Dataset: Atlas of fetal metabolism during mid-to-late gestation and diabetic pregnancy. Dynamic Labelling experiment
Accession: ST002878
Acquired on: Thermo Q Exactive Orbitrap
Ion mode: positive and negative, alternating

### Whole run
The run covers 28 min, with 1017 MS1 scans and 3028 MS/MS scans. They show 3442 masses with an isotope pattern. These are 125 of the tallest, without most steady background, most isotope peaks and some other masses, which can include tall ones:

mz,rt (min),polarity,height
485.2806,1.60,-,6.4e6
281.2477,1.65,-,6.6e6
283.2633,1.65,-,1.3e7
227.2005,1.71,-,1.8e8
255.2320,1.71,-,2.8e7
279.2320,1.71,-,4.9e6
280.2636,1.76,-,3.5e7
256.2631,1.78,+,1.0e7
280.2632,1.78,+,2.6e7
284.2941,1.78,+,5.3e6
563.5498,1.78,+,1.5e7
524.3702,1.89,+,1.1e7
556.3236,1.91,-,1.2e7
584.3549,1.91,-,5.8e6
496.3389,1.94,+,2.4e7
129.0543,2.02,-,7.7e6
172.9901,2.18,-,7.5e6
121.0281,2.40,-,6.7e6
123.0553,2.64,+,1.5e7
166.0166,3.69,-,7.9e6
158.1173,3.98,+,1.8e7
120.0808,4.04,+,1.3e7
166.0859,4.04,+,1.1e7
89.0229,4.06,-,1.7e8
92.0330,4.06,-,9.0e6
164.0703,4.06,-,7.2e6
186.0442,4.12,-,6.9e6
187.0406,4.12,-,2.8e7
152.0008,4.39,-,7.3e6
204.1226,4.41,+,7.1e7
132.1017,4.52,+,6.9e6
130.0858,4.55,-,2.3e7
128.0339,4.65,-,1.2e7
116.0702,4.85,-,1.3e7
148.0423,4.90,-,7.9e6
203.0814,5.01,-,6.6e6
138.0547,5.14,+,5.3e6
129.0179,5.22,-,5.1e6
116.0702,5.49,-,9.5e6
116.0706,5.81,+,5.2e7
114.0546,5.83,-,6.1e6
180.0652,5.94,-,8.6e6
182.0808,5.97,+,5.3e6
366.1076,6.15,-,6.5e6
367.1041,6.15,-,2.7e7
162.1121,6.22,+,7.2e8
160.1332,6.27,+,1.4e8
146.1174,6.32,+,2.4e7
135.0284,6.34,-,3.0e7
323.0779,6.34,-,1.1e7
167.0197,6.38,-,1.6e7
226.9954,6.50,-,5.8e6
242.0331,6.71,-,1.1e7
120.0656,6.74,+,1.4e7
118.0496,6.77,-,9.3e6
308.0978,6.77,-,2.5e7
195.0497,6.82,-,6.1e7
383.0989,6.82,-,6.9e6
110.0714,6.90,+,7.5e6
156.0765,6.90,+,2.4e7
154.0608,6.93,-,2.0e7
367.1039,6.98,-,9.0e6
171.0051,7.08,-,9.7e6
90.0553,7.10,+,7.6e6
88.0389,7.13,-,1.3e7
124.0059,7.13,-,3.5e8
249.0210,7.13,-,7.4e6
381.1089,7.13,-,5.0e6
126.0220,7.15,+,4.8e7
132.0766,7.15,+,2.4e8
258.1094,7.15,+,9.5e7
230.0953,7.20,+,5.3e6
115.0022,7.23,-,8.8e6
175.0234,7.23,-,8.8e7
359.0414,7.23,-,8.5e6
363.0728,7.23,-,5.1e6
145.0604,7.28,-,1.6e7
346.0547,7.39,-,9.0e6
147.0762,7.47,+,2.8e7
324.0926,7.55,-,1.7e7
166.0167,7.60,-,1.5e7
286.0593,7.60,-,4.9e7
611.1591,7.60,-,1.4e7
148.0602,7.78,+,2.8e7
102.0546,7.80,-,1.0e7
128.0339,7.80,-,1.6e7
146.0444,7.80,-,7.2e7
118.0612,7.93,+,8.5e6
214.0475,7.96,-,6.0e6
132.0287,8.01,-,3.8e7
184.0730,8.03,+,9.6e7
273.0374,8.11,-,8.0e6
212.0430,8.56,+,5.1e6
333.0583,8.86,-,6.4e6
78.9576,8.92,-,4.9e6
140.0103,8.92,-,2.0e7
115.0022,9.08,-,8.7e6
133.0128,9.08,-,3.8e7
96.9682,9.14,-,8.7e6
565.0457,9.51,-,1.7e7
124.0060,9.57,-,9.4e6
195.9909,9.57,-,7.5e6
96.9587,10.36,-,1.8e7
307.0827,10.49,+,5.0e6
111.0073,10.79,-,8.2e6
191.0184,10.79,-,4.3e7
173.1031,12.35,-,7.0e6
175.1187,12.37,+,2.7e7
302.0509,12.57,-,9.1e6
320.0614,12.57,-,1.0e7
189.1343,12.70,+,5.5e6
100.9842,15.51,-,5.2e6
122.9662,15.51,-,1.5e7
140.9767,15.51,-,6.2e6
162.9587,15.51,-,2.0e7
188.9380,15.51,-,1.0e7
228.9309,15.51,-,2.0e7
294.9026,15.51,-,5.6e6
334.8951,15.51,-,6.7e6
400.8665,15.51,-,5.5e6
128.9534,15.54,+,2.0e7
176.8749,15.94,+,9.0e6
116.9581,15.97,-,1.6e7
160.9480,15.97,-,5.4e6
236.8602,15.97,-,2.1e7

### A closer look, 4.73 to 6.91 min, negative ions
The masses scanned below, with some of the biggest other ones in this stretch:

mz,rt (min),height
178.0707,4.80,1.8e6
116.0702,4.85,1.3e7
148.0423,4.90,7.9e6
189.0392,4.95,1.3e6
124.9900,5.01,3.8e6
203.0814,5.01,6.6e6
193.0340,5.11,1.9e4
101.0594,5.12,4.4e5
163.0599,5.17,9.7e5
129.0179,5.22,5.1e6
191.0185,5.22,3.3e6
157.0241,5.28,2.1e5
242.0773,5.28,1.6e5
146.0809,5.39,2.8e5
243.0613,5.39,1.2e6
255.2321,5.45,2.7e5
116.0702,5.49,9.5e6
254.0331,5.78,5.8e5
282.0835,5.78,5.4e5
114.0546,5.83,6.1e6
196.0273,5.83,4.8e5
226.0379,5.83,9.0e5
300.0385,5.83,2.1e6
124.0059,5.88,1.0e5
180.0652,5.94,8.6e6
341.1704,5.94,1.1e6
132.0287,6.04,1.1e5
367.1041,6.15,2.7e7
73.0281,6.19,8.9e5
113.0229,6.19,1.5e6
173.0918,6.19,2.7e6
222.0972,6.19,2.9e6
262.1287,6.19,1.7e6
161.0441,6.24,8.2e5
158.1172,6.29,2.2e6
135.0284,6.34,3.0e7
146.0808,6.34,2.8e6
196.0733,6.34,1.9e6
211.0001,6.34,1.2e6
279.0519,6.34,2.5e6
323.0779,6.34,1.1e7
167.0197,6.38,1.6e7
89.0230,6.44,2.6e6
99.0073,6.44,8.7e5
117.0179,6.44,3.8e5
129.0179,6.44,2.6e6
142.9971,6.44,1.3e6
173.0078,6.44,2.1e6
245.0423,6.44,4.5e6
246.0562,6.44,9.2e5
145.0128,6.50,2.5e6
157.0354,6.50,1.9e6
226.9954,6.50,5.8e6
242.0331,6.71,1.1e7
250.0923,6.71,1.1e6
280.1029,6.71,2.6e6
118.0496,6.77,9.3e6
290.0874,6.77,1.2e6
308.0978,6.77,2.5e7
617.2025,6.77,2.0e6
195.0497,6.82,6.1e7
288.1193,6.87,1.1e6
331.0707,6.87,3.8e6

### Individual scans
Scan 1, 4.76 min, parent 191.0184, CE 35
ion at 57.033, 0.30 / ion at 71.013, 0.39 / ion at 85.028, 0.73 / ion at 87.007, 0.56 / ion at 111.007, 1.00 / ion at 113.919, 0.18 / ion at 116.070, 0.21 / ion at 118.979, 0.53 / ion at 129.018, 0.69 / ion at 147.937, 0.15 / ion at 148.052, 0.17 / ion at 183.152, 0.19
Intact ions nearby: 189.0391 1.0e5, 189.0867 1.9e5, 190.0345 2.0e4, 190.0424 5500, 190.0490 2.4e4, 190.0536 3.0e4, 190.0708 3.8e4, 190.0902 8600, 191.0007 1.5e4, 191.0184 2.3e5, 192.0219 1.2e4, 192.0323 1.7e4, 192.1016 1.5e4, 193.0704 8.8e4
Likely formula C6H8O7 ([M-H]-, ion C6H7O7-).

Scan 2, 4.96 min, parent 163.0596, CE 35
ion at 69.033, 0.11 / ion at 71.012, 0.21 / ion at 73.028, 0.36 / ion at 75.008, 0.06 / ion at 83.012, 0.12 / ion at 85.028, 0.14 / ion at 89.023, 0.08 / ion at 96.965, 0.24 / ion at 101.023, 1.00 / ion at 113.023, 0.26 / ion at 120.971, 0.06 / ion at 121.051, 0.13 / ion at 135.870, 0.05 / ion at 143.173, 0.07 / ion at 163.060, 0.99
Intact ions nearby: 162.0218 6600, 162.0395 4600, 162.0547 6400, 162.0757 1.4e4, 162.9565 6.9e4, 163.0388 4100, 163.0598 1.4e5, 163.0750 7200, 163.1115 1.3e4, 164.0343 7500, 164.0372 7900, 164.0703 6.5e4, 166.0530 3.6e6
The ion is C6H11O5-. This scan alone may not settle the call.

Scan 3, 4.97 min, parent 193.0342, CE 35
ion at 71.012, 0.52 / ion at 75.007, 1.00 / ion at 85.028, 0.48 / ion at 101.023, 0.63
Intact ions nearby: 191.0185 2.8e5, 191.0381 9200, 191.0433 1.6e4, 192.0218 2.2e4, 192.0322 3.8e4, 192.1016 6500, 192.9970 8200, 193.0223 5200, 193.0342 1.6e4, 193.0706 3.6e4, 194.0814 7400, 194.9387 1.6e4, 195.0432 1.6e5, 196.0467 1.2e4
The ion is C6H9O7-. Much of the strong signal is not assigned to this ion. The spectrum may be mixed.

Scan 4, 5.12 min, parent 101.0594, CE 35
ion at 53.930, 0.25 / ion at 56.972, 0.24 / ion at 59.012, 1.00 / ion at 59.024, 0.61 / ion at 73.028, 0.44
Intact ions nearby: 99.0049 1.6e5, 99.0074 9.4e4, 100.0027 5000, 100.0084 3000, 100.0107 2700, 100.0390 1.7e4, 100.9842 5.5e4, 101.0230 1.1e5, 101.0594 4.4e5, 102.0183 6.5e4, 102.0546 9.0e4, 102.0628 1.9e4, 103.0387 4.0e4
Losses from the precursor: C2H4 to 73.028, C3H6 to 59.012. No confident formula. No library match.

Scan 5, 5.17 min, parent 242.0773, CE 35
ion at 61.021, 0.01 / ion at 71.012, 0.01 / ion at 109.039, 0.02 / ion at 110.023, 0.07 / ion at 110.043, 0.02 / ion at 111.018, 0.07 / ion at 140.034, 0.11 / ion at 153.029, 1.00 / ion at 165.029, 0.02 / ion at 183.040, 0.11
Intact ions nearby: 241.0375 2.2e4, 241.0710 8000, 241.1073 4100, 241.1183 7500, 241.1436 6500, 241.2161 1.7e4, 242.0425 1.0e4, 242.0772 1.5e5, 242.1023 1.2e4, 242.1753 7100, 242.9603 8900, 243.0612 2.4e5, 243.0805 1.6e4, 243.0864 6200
The ion is C9H12N3O5-.

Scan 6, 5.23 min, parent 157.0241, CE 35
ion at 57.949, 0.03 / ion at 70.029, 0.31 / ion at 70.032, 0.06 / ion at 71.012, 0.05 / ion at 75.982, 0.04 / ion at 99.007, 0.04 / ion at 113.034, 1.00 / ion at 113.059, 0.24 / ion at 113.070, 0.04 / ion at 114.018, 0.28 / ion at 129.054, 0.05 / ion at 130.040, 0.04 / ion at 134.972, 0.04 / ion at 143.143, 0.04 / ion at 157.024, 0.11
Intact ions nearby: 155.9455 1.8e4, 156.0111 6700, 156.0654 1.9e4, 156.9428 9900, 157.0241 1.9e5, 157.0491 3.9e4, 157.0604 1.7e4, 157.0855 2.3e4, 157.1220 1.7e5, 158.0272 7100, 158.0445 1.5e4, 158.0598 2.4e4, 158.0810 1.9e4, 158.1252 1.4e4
The ion is C5H5N2O4-. The spectrum may be mixed.

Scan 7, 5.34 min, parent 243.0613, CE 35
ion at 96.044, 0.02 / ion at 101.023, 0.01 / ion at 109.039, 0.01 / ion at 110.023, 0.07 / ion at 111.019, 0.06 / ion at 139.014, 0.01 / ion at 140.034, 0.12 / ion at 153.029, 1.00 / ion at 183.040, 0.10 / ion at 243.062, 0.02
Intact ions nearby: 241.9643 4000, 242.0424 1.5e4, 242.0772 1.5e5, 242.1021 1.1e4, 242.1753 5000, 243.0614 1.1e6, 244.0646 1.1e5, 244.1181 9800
The ion is C9H11N2O6-.

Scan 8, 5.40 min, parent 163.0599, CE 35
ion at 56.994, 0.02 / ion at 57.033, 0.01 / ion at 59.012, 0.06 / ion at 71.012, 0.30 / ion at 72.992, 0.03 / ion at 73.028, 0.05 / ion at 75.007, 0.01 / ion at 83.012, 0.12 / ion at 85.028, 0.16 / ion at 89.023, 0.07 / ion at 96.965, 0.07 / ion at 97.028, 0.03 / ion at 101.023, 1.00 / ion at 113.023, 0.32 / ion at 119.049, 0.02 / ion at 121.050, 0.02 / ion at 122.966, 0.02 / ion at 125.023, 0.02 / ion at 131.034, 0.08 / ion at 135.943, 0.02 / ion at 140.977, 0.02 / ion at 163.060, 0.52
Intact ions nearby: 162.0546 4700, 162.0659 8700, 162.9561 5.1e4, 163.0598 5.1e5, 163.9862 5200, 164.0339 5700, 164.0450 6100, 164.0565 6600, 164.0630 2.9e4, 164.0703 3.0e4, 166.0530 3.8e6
The ion is C6H11O5-.

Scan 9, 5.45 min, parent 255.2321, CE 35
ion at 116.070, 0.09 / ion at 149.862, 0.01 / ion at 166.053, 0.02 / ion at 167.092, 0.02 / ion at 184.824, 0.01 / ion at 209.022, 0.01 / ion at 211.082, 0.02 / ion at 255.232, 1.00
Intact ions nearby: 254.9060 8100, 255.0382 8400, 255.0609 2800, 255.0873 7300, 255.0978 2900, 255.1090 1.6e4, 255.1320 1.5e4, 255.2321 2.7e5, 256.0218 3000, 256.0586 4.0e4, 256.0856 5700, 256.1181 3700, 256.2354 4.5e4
The ion is C16H31O2-.

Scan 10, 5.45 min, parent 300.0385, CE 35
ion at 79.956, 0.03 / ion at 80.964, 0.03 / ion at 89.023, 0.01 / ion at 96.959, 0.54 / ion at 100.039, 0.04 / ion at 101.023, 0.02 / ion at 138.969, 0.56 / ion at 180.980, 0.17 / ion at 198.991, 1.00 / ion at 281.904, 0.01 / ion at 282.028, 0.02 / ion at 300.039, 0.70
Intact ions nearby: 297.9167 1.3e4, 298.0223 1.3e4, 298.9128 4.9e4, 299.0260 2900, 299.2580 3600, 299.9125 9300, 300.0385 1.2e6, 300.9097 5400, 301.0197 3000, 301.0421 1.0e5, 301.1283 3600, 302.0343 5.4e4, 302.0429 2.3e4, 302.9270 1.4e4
Likely N-Acetylglucosamine 6-sulfate, CC(=O)NC1C(O)OC(COS(=O)(=O)O)C(O)C1O (C8H15NO9S, [M-H]-).

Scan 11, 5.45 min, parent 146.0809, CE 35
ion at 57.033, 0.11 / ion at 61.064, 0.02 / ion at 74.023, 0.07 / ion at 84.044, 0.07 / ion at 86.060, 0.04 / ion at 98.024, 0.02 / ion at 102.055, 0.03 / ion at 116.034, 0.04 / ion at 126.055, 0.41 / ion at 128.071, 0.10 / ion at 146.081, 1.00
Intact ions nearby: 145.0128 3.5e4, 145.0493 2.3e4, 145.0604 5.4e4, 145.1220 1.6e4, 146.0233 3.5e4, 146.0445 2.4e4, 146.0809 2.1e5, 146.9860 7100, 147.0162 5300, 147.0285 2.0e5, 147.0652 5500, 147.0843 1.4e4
Losses from the precursor: H2O to 128.071. Low-mass fragments fit 102.055 C4H8NO2-. No confident formula. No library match.

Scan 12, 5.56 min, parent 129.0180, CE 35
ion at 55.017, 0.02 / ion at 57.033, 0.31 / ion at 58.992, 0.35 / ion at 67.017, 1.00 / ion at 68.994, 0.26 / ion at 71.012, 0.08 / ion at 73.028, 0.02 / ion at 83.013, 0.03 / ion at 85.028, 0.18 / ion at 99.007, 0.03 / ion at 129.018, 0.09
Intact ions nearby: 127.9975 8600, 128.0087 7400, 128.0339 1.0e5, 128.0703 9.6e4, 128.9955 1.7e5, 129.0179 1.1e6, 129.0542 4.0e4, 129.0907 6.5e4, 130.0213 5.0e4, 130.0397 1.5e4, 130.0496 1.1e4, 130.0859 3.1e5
Best ion formula, uncertain: C5H5O4-. Possibly formed in the source.

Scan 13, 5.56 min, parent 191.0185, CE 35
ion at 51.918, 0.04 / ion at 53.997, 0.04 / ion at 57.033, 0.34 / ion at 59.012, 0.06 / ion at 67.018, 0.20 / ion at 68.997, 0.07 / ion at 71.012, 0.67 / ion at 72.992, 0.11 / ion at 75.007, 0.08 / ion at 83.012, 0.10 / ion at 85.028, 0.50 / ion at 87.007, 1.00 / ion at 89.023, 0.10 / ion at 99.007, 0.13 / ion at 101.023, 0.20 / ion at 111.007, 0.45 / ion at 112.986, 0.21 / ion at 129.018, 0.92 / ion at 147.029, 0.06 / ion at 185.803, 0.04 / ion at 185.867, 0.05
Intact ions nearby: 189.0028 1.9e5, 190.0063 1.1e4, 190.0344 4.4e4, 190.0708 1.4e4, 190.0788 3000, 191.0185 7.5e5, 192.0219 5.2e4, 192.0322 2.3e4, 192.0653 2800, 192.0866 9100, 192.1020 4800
The ion is C6H7O7-.

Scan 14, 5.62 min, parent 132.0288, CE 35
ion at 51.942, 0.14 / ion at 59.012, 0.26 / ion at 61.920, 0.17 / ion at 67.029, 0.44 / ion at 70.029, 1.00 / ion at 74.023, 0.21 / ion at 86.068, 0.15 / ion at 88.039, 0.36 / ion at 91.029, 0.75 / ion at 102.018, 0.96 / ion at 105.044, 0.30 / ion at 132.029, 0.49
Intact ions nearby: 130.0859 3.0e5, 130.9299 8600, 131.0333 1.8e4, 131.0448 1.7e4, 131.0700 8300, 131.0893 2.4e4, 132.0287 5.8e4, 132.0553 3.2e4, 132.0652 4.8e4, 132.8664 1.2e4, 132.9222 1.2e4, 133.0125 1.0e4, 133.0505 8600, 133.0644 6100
Losses from the precursor: CH2O to 102.018, CO2 to 88.039. No confident formula. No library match. The spectrum may be mixed.

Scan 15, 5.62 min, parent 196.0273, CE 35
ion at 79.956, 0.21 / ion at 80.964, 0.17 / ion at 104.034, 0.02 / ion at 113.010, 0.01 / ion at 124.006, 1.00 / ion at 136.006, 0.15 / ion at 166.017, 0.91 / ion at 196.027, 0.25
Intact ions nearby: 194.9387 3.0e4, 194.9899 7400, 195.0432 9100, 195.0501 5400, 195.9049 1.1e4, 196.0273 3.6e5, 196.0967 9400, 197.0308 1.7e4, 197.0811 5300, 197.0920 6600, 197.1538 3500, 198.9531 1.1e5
Losses from the precursor: CH2O to 166.017, C2H4O2 to 136.006. Tentative formulas, best first: C7H7N3O2P-, score 0.14. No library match.

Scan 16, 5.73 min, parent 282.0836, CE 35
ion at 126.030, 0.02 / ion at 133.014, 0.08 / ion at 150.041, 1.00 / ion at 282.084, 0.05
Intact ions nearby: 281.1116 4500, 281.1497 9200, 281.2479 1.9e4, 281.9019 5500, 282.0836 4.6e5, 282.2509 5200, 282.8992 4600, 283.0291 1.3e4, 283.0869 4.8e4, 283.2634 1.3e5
[M-H]- of C10H13N5O5; probably Guanosine, Nc1nc2c(ncn2C2OC(CO)C(O)C2O)c(=O)[nH]1 or a near isomer.
Fragment ions: 282.084 = precursor | 150.041 = C4H8NO5- | 133.014 = C4H5O5-
Possible structures for C10H13N5O5 [M-H]- (probability): 0.26 Guanosine, Nc1nc2c(ncn2C2OC(CO)C(O)C2O)c(=O)[nH]1 | 0.04 Nc1nc2c(ncn2C2(O)COC(CO)C2O)c(=O)[nH]1 | 0.70 other

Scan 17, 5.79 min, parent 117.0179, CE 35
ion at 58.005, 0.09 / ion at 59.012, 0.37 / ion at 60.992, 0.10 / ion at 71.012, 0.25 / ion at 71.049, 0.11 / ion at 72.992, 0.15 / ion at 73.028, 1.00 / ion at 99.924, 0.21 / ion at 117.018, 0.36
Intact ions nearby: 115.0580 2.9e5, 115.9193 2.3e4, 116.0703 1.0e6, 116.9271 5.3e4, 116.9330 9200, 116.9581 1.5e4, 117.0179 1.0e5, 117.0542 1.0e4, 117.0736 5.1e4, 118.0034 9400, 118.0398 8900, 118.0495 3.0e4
Losses from the precursor: CO2 to 73.028. No confident formula. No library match. The spectrum may be mixed.

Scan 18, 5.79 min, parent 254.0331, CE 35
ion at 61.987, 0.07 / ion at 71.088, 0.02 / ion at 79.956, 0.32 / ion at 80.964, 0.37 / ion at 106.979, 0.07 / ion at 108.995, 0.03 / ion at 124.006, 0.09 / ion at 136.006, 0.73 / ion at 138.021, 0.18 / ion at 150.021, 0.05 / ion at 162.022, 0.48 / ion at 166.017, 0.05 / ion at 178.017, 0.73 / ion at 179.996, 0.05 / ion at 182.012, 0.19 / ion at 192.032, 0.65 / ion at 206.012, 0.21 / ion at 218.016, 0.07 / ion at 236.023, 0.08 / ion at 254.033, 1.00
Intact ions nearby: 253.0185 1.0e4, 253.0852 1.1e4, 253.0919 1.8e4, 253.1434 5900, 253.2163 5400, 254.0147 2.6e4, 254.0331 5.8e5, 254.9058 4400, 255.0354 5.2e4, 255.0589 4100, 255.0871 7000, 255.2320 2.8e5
The ion is C7H12NO7S-. This ion alone may not settle the call.

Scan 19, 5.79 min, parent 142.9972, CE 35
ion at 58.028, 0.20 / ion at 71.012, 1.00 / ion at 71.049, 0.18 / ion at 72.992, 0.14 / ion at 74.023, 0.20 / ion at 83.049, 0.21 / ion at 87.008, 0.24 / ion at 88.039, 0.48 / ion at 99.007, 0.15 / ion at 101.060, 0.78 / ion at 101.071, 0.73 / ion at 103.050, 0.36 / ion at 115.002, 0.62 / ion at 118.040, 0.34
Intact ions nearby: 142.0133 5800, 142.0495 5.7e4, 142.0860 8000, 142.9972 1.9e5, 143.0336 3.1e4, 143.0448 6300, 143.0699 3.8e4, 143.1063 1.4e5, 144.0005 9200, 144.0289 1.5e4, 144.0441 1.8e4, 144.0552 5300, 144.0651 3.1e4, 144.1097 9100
Losses from the precursor: CO to 115.002. No confident formula. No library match. The spectrum may be mixed.

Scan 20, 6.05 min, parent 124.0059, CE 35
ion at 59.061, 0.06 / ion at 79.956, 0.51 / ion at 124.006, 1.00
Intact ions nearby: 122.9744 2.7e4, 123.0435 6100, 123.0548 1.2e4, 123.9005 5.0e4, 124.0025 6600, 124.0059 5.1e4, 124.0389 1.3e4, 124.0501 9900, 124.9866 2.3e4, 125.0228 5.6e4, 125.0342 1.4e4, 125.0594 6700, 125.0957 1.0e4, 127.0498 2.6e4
Reads as inorganic or metal-containing ion. This scan alone may not settle the call. The spectrum may be mixed.

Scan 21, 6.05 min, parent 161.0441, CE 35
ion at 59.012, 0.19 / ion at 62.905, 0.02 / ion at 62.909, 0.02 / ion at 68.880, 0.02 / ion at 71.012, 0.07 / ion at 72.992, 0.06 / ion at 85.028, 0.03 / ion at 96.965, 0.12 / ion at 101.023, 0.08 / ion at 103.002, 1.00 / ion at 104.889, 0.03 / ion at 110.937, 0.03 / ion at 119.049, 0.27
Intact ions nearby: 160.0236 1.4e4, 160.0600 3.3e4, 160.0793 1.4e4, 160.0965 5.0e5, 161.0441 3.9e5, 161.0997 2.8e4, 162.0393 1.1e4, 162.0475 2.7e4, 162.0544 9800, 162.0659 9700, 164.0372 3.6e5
Best ion formula, uncertain: C6H9O5-. This ion alone may not settle the call.

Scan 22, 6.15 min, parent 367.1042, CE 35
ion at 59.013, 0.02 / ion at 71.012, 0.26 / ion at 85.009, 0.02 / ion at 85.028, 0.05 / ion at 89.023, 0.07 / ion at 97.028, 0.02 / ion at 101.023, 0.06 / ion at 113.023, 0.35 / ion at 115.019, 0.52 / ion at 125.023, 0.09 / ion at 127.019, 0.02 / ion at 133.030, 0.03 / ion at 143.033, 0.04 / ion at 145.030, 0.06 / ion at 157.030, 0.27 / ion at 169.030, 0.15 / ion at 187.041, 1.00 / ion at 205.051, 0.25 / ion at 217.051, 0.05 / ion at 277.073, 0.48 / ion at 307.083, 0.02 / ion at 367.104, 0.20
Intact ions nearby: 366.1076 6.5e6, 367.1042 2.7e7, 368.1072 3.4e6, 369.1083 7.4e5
Losses from the precursor: C6H10O5 to 205.051, C6H12O6 to 187.041. Tentative formulas, best first: C18H15N4O5-, score 0.33. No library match. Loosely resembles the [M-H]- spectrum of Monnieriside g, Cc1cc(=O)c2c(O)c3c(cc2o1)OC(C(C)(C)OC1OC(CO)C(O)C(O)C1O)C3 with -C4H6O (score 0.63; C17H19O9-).

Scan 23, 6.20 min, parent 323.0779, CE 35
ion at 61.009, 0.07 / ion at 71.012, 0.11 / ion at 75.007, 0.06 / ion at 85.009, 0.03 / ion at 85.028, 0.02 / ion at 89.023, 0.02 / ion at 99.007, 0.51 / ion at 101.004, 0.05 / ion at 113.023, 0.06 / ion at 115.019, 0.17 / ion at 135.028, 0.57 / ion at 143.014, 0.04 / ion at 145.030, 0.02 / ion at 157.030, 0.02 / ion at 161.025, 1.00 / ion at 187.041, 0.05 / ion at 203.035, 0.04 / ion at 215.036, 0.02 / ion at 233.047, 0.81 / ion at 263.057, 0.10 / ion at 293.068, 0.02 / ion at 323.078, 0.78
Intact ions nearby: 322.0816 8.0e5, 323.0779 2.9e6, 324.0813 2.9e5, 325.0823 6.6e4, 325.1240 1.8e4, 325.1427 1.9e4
Best ion formula, uncertain: C15H15O8-.
Fragment ions: 323.078 = precursor | 263.057 = C13H11O6- (C2H4O2 lost) | 233.047 = C12H9O5- (C3H6O3 lost) | 187.041 = C11H7O3- | 161.025 = C9H5O3-

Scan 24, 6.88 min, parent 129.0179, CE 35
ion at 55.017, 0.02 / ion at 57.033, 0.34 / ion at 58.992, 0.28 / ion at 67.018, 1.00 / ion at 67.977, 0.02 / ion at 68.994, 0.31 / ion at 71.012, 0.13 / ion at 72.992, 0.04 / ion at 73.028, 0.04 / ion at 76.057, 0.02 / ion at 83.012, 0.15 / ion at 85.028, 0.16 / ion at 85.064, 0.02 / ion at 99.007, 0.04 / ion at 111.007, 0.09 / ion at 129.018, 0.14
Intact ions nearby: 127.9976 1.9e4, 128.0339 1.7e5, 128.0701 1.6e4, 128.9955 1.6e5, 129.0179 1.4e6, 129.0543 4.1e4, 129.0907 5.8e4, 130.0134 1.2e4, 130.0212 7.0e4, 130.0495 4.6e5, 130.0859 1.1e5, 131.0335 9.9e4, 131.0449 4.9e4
Losses from the precursor: CO2 to 85.028, CH2O2 to 83.012. No confident formula. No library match.

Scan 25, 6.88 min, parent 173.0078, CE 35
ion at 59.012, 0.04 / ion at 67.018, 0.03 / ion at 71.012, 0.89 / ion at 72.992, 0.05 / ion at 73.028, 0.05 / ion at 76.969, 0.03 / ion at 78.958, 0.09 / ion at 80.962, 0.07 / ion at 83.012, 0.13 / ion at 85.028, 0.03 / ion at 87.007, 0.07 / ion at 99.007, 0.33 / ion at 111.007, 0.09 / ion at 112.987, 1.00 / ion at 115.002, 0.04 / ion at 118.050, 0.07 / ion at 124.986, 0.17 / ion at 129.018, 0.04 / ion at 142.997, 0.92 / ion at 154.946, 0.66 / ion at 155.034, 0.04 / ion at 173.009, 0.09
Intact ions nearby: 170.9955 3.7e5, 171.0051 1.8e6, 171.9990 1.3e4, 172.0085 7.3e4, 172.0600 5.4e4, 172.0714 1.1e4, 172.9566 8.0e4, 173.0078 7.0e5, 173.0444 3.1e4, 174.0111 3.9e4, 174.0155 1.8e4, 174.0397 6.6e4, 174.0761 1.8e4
Best ion formula, uncertain: C6H5O6-. This ion alone may not settle the call.

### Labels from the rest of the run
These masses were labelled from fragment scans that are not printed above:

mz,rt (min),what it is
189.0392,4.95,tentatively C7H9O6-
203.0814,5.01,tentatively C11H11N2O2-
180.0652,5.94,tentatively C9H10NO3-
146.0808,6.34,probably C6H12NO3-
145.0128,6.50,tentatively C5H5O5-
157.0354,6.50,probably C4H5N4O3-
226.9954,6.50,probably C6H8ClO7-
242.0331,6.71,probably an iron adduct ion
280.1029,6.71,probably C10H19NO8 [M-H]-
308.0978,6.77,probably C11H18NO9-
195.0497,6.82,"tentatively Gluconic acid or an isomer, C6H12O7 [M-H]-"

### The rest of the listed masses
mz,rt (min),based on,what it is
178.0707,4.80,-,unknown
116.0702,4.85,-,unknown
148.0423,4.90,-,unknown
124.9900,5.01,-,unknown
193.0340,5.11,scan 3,probably C6H9O7- (the spectrum may be mixed)
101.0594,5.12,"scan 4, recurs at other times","unknown (perhaps background, or a peak's tail)"
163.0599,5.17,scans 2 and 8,probably C6H11O5-
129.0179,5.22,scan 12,tentatively C5H5O4-
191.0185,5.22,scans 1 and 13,probably C6H8O7 [M-H]-
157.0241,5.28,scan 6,probably C5H5N2O4- (the spectrum may be mixed)
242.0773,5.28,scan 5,probably C9H12N3O5-
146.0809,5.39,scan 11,unknown
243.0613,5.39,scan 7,probably C9H11N2O6-
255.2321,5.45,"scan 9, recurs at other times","probably C16H31O2- (perhaps background, or a peak's tail)"
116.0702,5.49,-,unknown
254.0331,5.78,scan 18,probably C7H12NO7S-
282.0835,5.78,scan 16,"likely Guanosine or an isomer, C10H13N5O5 [M-H]-"
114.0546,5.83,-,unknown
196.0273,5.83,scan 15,unknown
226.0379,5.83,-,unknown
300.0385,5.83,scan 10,"likely N-Acetylglucosamine 6-sulfate, C8H15NO9S [M-H]-"
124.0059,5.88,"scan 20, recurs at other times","probably an inorganic or metal-containing ion (perhaps background, or a peak's tail)"
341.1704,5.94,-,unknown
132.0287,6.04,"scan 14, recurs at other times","unknown (perhaps background, or a peak's tail)"
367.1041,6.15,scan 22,unknown
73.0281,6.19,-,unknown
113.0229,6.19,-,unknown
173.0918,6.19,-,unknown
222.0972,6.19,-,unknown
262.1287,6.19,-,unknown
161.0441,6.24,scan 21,tentatively C6H9O5-
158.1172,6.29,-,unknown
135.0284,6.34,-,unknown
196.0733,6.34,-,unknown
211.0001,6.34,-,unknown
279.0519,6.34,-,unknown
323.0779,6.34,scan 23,tentatively C15H15O8-
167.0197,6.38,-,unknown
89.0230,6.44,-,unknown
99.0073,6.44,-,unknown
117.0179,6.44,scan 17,unknown
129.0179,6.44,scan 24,unknown
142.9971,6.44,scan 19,unknown
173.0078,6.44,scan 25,tentatively C6H5O6-
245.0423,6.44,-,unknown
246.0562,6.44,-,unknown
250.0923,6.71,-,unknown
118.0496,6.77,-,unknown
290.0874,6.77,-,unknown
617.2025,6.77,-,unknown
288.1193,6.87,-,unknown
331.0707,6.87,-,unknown